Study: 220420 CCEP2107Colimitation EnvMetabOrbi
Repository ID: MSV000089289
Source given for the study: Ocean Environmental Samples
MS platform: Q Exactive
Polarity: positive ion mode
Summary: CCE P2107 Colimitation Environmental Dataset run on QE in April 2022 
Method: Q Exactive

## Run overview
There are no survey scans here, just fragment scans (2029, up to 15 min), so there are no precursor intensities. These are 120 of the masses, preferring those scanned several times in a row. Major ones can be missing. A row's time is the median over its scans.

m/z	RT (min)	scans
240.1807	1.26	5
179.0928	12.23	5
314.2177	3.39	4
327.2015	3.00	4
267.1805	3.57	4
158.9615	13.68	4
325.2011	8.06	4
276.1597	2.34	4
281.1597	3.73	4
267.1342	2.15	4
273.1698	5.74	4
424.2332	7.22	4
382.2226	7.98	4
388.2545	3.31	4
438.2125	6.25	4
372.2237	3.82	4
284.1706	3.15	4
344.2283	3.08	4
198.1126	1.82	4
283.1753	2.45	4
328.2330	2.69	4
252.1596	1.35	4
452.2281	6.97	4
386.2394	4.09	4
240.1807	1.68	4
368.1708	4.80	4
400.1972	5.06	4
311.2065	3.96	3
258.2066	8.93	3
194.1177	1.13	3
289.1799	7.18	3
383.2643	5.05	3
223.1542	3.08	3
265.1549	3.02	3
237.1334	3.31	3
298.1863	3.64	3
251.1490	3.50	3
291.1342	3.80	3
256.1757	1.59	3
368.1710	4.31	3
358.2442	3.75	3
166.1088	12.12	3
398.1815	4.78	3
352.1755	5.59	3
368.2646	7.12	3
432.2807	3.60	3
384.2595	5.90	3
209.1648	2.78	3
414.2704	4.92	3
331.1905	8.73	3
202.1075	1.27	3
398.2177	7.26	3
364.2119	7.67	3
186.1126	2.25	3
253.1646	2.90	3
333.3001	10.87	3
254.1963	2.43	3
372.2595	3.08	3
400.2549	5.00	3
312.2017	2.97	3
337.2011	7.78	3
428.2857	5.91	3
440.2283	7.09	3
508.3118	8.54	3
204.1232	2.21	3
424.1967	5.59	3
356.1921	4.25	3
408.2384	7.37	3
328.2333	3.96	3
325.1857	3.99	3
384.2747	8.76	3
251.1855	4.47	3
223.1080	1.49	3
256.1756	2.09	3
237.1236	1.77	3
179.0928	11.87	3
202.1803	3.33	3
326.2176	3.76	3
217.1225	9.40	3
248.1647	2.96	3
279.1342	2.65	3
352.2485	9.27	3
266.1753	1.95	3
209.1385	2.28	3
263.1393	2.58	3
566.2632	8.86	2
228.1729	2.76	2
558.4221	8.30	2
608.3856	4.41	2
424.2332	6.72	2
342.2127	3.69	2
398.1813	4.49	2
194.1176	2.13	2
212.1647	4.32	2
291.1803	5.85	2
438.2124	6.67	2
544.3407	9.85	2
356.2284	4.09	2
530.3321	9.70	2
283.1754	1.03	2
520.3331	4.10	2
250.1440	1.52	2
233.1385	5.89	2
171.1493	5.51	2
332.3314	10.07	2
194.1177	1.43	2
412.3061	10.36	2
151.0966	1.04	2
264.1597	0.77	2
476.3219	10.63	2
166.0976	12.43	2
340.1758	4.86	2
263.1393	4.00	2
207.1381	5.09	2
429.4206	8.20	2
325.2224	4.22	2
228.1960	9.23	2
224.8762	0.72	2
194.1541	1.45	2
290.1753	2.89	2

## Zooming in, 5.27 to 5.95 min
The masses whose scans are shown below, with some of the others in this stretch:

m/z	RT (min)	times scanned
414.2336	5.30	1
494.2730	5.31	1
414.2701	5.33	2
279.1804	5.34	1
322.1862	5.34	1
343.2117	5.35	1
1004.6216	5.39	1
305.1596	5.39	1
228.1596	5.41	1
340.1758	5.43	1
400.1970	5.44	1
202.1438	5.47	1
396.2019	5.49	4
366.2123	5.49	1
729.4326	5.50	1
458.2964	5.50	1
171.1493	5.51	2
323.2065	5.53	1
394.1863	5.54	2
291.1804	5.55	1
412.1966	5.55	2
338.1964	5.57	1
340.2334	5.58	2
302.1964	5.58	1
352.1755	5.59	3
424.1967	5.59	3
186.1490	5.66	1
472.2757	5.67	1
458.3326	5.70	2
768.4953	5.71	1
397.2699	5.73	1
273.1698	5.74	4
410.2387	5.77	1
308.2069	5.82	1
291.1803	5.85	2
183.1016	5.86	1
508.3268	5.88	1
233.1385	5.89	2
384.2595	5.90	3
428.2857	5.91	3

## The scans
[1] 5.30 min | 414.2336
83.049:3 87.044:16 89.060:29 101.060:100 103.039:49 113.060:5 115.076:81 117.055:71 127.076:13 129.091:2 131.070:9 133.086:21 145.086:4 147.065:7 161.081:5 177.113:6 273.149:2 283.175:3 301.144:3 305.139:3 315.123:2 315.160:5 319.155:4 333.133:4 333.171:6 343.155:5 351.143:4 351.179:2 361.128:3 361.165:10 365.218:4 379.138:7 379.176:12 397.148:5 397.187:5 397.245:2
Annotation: Likely formula C17H32O10 ([M+NH4]+, ion C17H36NO10+). (p = 0.92).
Peak formulas, by exact mass: 177.113 C8H17O4+ | 161.081 C7H13O4+ | 147.065 C6H11O4+ | 133.086 C6H13O3+ | 131.070 C6H11O3+ | 127.076 C7H11O2+ | 117.055 C5H9O3+ | 115.076 C6H11O2+ | 113.060 C6H9O2+ | 103.039 C4H7O3+ | 101.060 C5H9O2+ | 89.060 C4H9O2+ | 87.044 C4H7O2+

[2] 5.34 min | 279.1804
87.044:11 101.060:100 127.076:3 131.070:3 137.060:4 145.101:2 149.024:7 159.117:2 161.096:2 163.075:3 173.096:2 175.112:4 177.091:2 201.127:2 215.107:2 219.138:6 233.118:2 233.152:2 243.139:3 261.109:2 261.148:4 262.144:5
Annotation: The ion is C13H27O6+. Another ion of the same compound would help confirm this. (p = 0.96).
Peak formulas, by exact mass: 137.060 C8H9O2+ | 101.060 C5H9O2+ | 87.044 C4H7O2+

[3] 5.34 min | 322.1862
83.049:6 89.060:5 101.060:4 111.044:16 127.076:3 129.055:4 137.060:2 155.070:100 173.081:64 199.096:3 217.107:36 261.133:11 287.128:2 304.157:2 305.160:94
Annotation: [M+NH4]+ of C14H24O7; best candidate, uncertain: 1,4,7,10,13-pentaoxacyclononadecane-14,19-dione, O=C1CCCCC(=O)OCCOCCOCCOCCO1. (p = 0.53).
Peak formulas, by exact mass: 305.160 C14H25O7+ (NH3 lost) | 261.133 C12H21O6+ (C2H7NO lost) | 217.107 C10H17O5+ | 173.081 C8H13O4+ | 155.070 C8H11O3+ | 129.055 C6H9O3+ | 111.044 C6H7O2+ | 89.060 C4H9O2+ | 83.049 C5H7O+
Candidates for C14H24O7 [M+NH4]+, with the chance of each: 1,4,7,10,13-pentaoxacyclononadecane-14,19-dione, O=C1CCCCC(=O)OCCOCCOCCOCCO1 0.53 | other 0.47

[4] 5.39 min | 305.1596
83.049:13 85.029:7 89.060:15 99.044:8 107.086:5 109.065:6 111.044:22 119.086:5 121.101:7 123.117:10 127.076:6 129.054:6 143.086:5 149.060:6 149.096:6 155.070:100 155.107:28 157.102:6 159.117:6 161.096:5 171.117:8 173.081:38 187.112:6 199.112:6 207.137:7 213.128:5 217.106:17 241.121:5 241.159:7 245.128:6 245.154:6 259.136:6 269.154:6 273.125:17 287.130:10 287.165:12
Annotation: Comes out with scan 3, and the two masses fit one molecule, C14H24O7, as [M+NH4]+ there and [M+H]+ here. That would make the ion C14H25O7+.
Peak formulas, by exact mass: 217.106 C10H17O5+ (C4H8O2 lost) | 207.137 C13H19O2+ | 187.112 C13H15O+ | 173.081 C8H13O4+ | 171.117 C13H15+ | 161.096 C11H13O+ | 159.117 C12H15+ | 157.102 C12H13+ | 155.107 C9H15O2+ | 155.070 C8H11O3+ | 149.096 C10H13O+ | 149.060 C9H9O2+ | 143.086 C11H11+ | 129.054 C6H9O3+ | 127.076 C7H11O2+ | 123.117 C9H15+ | 121.101 C9H13+ | 119.086 C9H11+ | 111.044 C6H7O2+ | 109.065 C7H9O+ | 107.086 C8H11+ | 99.044 C5H7O2+ | 89.060 C4H9O2+ | 85.029 C4H5O2+ | 83.049 C5H7O+
Candidates, with the chance of each: 1,4,7,10,13-pentaoxacyclononadecane-14,19-dione, O=C1CCCCC(=O)OCCOCCOCCOCCO1 as [M+H]+ 0.17 | bis[2-(2-hydroxyethoxy)ethyl] hexanedioate, O=C(CCCCC(=O)OCCOCCO)OCCOCCO as [M+H-H2O]+ 0.04 | other 0.79

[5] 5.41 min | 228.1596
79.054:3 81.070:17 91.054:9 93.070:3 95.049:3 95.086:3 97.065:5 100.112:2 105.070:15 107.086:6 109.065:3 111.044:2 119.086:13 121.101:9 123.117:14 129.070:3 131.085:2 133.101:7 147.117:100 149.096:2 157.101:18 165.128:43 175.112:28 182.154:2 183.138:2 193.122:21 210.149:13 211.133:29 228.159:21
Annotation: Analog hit: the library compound | NC(CCCCCC(=O)O)CCCCC(=O)O | [M+H]+ | delta -18.0106 | -H2O. (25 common, 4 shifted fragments) Ion formula C12H22NO3+. Most simply water lost: an anhydro form, or an in-source dehydration ion of the same compound, position undetermined. The scaffold is a hypothesis.
Peak formulas, by exact mass: 228.159 precursor | 211.133 C12H19O3+ (NH3 lost) | 193.122 C12H17O2+ (H2O + NH3 lost) | 175.112 C12H15O+ (2 H2O + NH3 lost) | 165.128 C11H17O+ (CH5NO2 lost) | 157.101 C12H13+ | 149.096 C10H13O+ | 147.117 C11H15+ | 133.101 C10H13+ | 131.085 C10H11+ | 129.070 C10H9+ | 123.117 C9H15+ | 121.101 C9H13+ | 119.086 C9H11+ | 111.044 C6H7O2+ | 109.065 C7H9O+ | 107.086 C8H11+ | 105.070 C8H9+ | 97.065 C6H9O+ | 95.086 C7H11+ | 95.049 C6H7O+ | 93.070 C7H9+ | 91.054 C7H7+ | 81.070 C6H9+ | 79.054 C6H7+

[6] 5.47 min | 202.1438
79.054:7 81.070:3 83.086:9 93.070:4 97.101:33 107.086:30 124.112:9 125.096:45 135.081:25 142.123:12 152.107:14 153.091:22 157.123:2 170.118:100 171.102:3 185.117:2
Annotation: The ion is C10H20NO3+. (p = 1.00). Class: Fatty Acyls.
Peak formulas, by exact mass: 170.118 C9H16NO2+ (CH4O lost) | 153.091 C9H13O2+ | 152.107 C9H14NO+ | 142.123 C8H16NO+ (C2H4O2 lost) | 135.081 C9H11O+ | 125.096 C8H13O+ (C2H7NO2 lost) | 124.112 C8H14N+ (C2H6O3 lost) | 107.086 C8H11+ | 97.101 C7H13+ | 93.070 C7H9+ | 83.086 C6H11+ | 79.054 C6H7+

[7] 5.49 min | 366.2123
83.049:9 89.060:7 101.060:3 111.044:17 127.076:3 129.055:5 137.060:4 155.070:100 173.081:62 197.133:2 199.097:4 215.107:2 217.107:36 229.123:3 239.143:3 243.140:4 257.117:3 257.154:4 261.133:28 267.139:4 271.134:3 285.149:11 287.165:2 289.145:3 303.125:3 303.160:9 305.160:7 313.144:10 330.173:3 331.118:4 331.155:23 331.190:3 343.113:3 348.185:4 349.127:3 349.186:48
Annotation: Likely formula C16H28O8 ([M+NH4]+, ion C16H32NO8+). (p = 0.94).
Peak formulas, by exact mass: 349.186 C16H29O8+ (NH3 lost) | 305.160 C14H25O7+ (C2H7NO lost) | 261.133 C12H21O6+ | 217.107 C10H17O5+ | 173.081 C8H13O4+ | 155.070 C8H11O3+ | 137.060 C8H9O2+ | 129.055 C6H9O3+ | 111.044 C6H7O2+ | 89.060 C4H9O2+ | 83.049 C5H7O+

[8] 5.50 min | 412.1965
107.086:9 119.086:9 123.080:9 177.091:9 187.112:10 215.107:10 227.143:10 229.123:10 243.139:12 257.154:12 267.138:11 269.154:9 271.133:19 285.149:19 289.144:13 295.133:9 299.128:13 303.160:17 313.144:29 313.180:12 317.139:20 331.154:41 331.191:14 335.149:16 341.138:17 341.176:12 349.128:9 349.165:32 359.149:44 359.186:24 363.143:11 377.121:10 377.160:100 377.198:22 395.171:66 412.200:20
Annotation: Likely formula C20H26O8 ([M+NH4]+, ion C20H30NO8+). (p = 0.99).
Peak formulas, by exact mass: 412.200 precursor | 395.171 C20H27O8+ (NH3 lost) | 377.160 C20H25O7+ (H2O + NH3 lost) | 359.149 C20H23O6+ (2 H2O + NH3 lost) | 349.165 C19H25O6+ (CH5NO2 lost) | 349.128 C18H21O7+ | 341.138 C20H21O5+ | 335.149 C18H23O6+ (C2H7NO2 lost) | 331.154 C19H23O5+ | 317.139 C18H21O5+ | 313.144 C19H21O4+ | 303.160 C18H23O4+ | 299.128 C18H19O4+ | 295.133 C19H19O3+ | 289.144 C17H21O4+ | 285.149 C18H21O3+ | 271.133 C17H19O3+ | 269.154 C18H21O2+ | 267.138 C18H19O2+ | 257.154 C17H21O2+ | 243.139 C16H19O2+ | 229.123 C15H17O2+ | 227.143 C16H19O+ | 215.107 C14H15O2+ | 187.112 C13H15O+ | 177.091 C11H13O2+ | 123.080 C8H11O+ | 119.086 C9H11+ | 107.086 C8H11+

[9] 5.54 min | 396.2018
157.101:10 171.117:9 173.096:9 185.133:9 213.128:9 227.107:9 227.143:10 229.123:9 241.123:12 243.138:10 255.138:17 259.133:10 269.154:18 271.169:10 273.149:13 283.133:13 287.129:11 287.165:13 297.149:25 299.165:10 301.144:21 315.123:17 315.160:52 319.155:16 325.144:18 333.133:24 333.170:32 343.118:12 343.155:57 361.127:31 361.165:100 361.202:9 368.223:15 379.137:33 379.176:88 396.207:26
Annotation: Likely formula C20H26O7 ([M+NH4]+, ion C20H30NO7+). (p = 0.98).
Peak formulas, by exact mass: 396.207 precursor | 379.176 C20H27O7+ (NH3 lost) | 361.165 C20H25O6+ (H2O + NH3 lost) | 343.155 C20H23O5+ (2 H2O + NH3 lost) | 333.170 C19H25O5+ (CH5NO2 lost) | 333.133 C18H21O6+ | 325.144 C20H21O4+ | 319.155 C18H23O5+ (C2H7NO2 lost) | 315.160 C19H23O4+ | 315.123 C18H19O5+ | 301.144 C18H21O4+ | 299.165 C19H23O3+ | 297.149 C19H21O3+ | 287.165 C18H23O3+ | 287.129 C17H19O4+ | 283.133 C18H19O3+ | 273.149 C17H21O3+ | 271.169 C18H23O2+ | 269.154 C18H21O2+ | 259.133 C16H19O3+ | 255.138 C17H19O2+ | 243.138 C16H19O2+ | 229.123 C15H17O2+ | 227.143 C16H19O+ | 213.128 C15H17O+ | 185.133 C14H17+ | 173.096 C12H13O+ | 171.117 C13H15+ | 157.101 C12H13+

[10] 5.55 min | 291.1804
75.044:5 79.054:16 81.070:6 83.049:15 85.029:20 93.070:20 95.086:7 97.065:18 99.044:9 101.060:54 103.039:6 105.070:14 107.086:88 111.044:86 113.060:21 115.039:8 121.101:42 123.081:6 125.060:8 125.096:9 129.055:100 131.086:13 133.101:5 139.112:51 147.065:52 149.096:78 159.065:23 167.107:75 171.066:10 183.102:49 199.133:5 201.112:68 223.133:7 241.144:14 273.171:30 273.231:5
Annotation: Likely formula C14H26O6 ([M+H]+, ion C14H27O6+). (p = 0.97).
Peak formulas, by exact mass: 273.171 C14H25O5+ (H2O lost) | 241.144 C13H21O4+ | 223.133 C13H19O3+ | 201.112 C10H17O4+ (C4H10O2 lost) | 199.133 C11H19O3+ (C3H8O3 lost) | 159.065 C7H11O4+ | 149.096 C10H13O+ | 147.065 C6H11O4+ | 139.112 C9H15O+ | 133.101 C10H13+ | 131.086 C10H11+ | 129.055 C6H9O3+ | 125.096 C8H13O+ | 125.060 C7H9O2+ | 123.081 C8H11O+ | 121.101 C9H13+ | 115.039 C5H7O3+ | 113.060 C6H9O2+ | 111.044 C6H7O2+ | 107.086 C8H11+ | 105.070 C8H9+ | 103.039 C4H7O3+ | 101.060 C5H9O2+ | 99.044 C5H7O2+ | 97.065 C6H9O+ | 95.086 C7H11+ | 93.070 C7H9+ | 85.029 C4H5O2+ | 83.049 C5H7O+ | 81.070 C6H9+ | 79.054 C6H7+ | 75.044 C3H7O2+

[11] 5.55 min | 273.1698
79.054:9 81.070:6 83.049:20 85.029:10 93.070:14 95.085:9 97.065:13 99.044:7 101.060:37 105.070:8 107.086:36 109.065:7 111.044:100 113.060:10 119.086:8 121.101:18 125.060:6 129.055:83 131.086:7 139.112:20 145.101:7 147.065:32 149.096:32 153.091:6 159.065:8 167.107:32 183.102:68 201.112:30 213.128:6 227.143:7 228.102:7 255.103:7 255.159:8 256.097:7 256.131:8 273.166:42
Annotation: The ion is C14H25O5+. (p = 1.00).
Peak formulas, by exact mass: 255.159 C14H23O4+ (H2O lost) | 201.112 C10H17O4+ (C4H8O lost) | 183.102 C10H15O3+ (C4H10O2 lost) | 167.107 C10H15O2+ | 159.065 C7H11O4+ | 153.091 C9H13O2+ | 149.096 C10H13O+ | 147.065 C6H11O4+ | 145.101 C11H13+ | 139.112 C9H15O+ | 131.086 C10H11+ | 129.055 C6H9O3+ | 125.060 C7H9O2+ | 121.101 C9H13+ | 119.086 C9H11+ | 113.060 C6H9O2+ | 111.044 C6H7O2+ | 109.065 C7H9O+ | 107.086 C8H11+ | 105.070 C8H9+ | 101.060 C5H9O2+ | 99.044 C5H7O2+ | 97.065 C6H9O+ | 95.085 C7H11+ | 93.070 C7H9+ | 85.029 C4H5O2+ | 83.049 C5H7O+ | 81.070 C6H9+ | 79.054 C6H7+

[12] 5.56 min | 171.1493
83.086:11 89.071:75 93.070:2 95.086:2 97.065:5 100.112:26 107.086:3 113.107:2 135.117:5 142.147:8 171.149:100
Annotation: Likely formula C9H18N2O ([M+H]+, ion C9H19N2O+). (p = 0.96).
Peak formulas, by exact mass: 171.149 precursor | 107.086 C8H11+ | 100.112 C6H14N+ (C3H5NO lost) | 97.065 C6H9O+ (C3H10N2 lost) | 89.071 C3H9N2O+ (C6H10 lost) | 83.086 C6H11+ (C3H8N2O lost)

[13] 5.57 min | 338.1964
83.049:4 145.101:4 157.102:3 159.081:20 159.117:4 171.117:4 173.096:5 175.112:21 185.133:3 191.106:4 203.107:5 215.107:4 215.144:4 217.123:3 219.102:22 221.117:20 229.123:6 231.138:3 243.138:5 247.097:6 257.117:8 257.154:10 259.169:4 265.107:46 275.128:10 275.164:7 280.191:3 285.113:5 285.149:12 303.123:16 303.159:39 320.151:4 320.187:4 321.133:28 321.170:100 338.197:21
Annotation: The ion is C18H28NO5+. (p = 1.00).
Peak formulas, by exact mass: 338.197 precursor | 321.170 C18H25O5+ (NH3 lost) | 303.159 C18H23O4+ (H2O + NH3 lost) | 285.149 C18H21O3+ (2 H2O + NH3 lost) | 275.164 C17H23O3+ (CH5NO2 lost) | 275.128 C16H19O4+ | 265.107 C14H17O5+ (C4H11N lost) | 259.169 C17H23O2+ (CH5NO3 lost) | 257.154 C17H21O2+ | 257.117 C16H17O3+ | 243.138 C16H19O2+ | 229.123 C15H17O2+ | 221.117 C13H17O3+ | 219.102 C13H15O3+ | 203.107 C13H15O2+ | 191.106 C12H15O2+ | 175.112 C12H15O+ | 173.096 C12H13O+ | 159.081 C11H11O+

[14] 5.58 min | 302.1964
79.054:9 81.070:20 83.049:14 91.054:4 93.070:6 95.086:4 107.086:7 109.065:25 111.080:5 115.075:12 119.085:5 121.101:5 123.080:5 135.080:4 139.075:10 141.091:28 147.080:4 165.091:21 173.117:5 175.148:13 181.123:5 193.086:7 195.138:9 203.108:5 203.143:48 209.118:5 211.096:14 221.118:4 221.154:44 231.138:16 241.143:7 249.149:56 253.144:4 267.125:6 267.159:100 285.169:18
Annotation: The ion is C15H28NO5+. (p = 1.00).
Peak formulas, by exact mass: 285.169 C15H25O5+ (NH3 lost) | 267.159 C15H23O4+ (H2O + NH3 lost) | 253.144 C14H21O4+ | 249.149 C15H21O3+ (2 H2O + NH3 lost) | 241.143 C13H21O4+ (C2H7NO lost) | 231.138 C15H19O2+ | 221.154 C14H21O2+ | 209.118 C12H17O3+ | 203.143 C14H19O+ | 203.108 C13H15O2+ | 195.138 C12H19O2+ | 181.123 C11H17O2+ | 175.148 C13H19+ | 173.117 C9H17O3+ | 165.091 C10H13O2+ | 147.080 C10H11O+ | 141.091 C8H13O2+ | 139.075 C8H11O2+ | 123.080 C8H11O+ | 121.101 C9H13+ | 119.085 C9H11+ | 115.075 C6H11O2+ | 111.080 C7H11O+ | 109.065 C7H9O+ | 107.086 C8H11+ | 95.086 C7H11+ | 93.070 C7H9+ | 83.049 C5H7O+ | 81.070 C6H9+ | 79.054 C6H7+

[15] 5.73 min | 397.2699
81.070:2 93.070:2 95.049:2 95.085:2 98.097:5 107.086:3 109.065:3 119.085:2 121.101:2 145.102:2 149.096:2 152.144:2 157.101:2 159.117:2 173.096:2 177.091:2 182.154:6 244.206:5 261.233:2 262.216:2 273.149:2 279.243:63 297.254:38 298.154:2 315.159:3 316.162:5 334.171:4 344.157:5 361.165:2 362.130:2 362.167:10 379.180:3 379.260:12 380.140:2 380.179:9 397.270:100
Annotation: Likely formula C21H36N2O5 ([M+H]+, ion C21H37N2O5+). (p = 0.84).
Peak formulas, by exact mass: 397.270 precursor | 379.260 C21H35N2O4+ (H2O lost) | 297.254 C17H33N2O2+ | 279.243 C17H31N2O+ | 244.206 C17H26N+ | 182.154 C11H20NO+ | 109.065 C7H9O+ | 107.086 C8H11+ | 98.097 C6H12N+

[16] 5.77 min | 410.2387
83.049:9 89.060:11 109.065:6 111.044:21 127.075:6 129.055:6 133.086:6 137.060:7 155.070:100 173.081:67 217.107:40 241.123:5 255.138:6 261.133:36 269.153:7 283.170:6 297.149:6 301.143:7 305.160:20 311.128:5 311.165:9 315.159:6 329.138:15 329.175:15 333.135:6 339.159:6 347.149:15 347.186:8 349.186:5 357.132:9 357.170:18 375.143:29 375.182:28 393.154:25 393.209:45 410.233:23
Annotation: Ion formula probably C18H36NO9+. (p = 0.76).
Peak formulas, by exact mass: 349.186 C16H29O8+ (C2H7NO lost) | 305.160 C14H25O7+ | 261.133 C12H21O6+ | 217.107 C10H17O5+ | 173.081 C8H13O4+ | 155.070 C8H11O3+ | 137.060 C8H9O2+ | 133.086 C6H13O3+ | 129.055 C6H9O3+ | 127.075 C7H11O2+ | 111.044 C6H7O2+ | 109.065 C7H9O+ | 89.060 C4H9O2+ | 83.049 C5H7O+

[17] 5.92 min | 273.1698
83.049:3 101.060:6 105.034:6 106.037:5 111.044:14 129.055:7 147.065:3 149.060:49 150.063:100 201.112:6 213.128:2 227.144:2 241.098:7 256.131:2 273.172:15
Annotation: The ion is C14H25O5+. A better scan would help confirm this. Much of the strong signal is not assigned to this ion.

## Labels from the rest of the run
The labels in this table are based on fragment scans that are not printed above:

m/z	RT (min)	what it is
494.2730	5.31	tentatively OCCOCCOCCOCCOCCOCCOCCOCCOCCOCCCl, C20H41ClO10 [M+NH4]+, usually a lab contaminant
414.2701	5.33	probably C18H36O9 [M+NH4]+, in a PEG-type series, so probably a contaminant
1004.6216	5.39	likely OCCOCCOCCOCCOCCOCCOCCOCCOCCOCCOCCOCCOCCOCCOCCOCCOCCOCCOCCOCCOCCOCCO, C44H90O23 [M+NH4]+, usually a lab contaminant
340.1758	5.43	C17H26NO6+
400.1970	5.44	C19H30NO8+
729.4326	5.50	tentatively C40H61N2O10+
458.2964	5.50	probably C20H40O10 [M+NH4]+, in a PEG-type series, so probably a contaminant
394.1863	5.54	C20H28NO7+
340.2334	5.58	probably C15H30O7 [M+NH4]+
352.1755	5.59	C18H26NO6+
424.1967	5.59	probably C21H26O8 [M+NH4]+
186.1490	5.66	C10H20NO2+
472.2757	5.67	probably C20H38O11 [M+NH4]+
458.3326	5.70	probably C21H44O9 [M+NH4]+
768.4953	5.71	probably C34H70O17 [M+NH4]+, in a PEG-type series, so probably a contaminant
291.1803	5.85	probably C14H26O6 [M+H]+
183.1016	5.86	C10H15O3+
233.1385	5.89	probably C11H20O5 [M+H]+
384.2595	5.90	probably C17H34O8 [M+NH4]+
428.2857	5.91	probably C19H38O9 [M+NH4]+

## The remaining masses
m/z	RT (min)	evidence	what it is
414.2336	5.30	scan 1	probably C17H32O10 [M+NH4]+
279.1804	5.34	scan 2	probably C13H27O6+
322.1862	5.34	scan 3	tentatively 1,4,7,10,13-pentaoxacyclononadecane-14,19-dione, C14H24O7 [M+NH4]+, usually a lab contaminant
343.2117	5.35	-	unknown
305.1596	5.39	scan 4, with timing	probably [M+H]+ of the molecule that gives 322.1862 (C14H24O7), usually a lab contaminant
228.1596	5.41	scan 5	C12H22NO3+
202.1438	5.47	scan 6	C10H20NO3+
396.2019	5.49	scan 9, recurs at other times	probably C20H26O7 [M+NH4]+ (perhaps background, or a peak's tail)
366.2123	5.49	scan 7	probably C16H28O8 [M+NH4]+
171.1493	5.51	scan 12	probably C9H18N2O [M+H]+
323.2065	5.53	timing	probably [M+H]+ of the molecule that gives 340.2334 (C15H30O7)
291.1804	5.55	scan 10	probably C14H26O6 [M+H]+
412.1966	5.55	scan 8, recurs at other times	probably C20H26O8 [M+NH4]+ (perhaps background, or a peak's tail)
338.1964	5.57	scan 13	C18H28NO5+
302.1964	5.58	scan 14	C15H28NO5+
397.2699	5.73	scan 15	probably C21H36N2O5 [M+H]+
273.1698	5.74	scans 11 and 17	C14H25O5+
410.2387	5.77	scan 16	tentatively C18H36NO9+
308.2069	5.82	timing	probably [M+NH4]+ of the molecule that gives 291.1803 (C14H26O6)
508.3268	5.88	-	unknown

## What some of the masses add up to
- At 5.34 min, 2 masses probably come from one molecule, tentatively 1,4,7,10,13-pentaoxacyclononadecane-14,19-dione (C14H24O7), usually a lab contaminant: 322.1862 [M+NH4]+ and 305.1596 [M+H]+.
- At 5.58 min, 2 masses probably come from one molecule, C15H30O7: 340.2334 [M+NH4]+ and 323.2065 [M+H]+.
- At 5.85 min, 2 masses probably come from one molecule, C14H26O6: 291.1803 [M+H]+ and 308.2069 [M+NH4]+.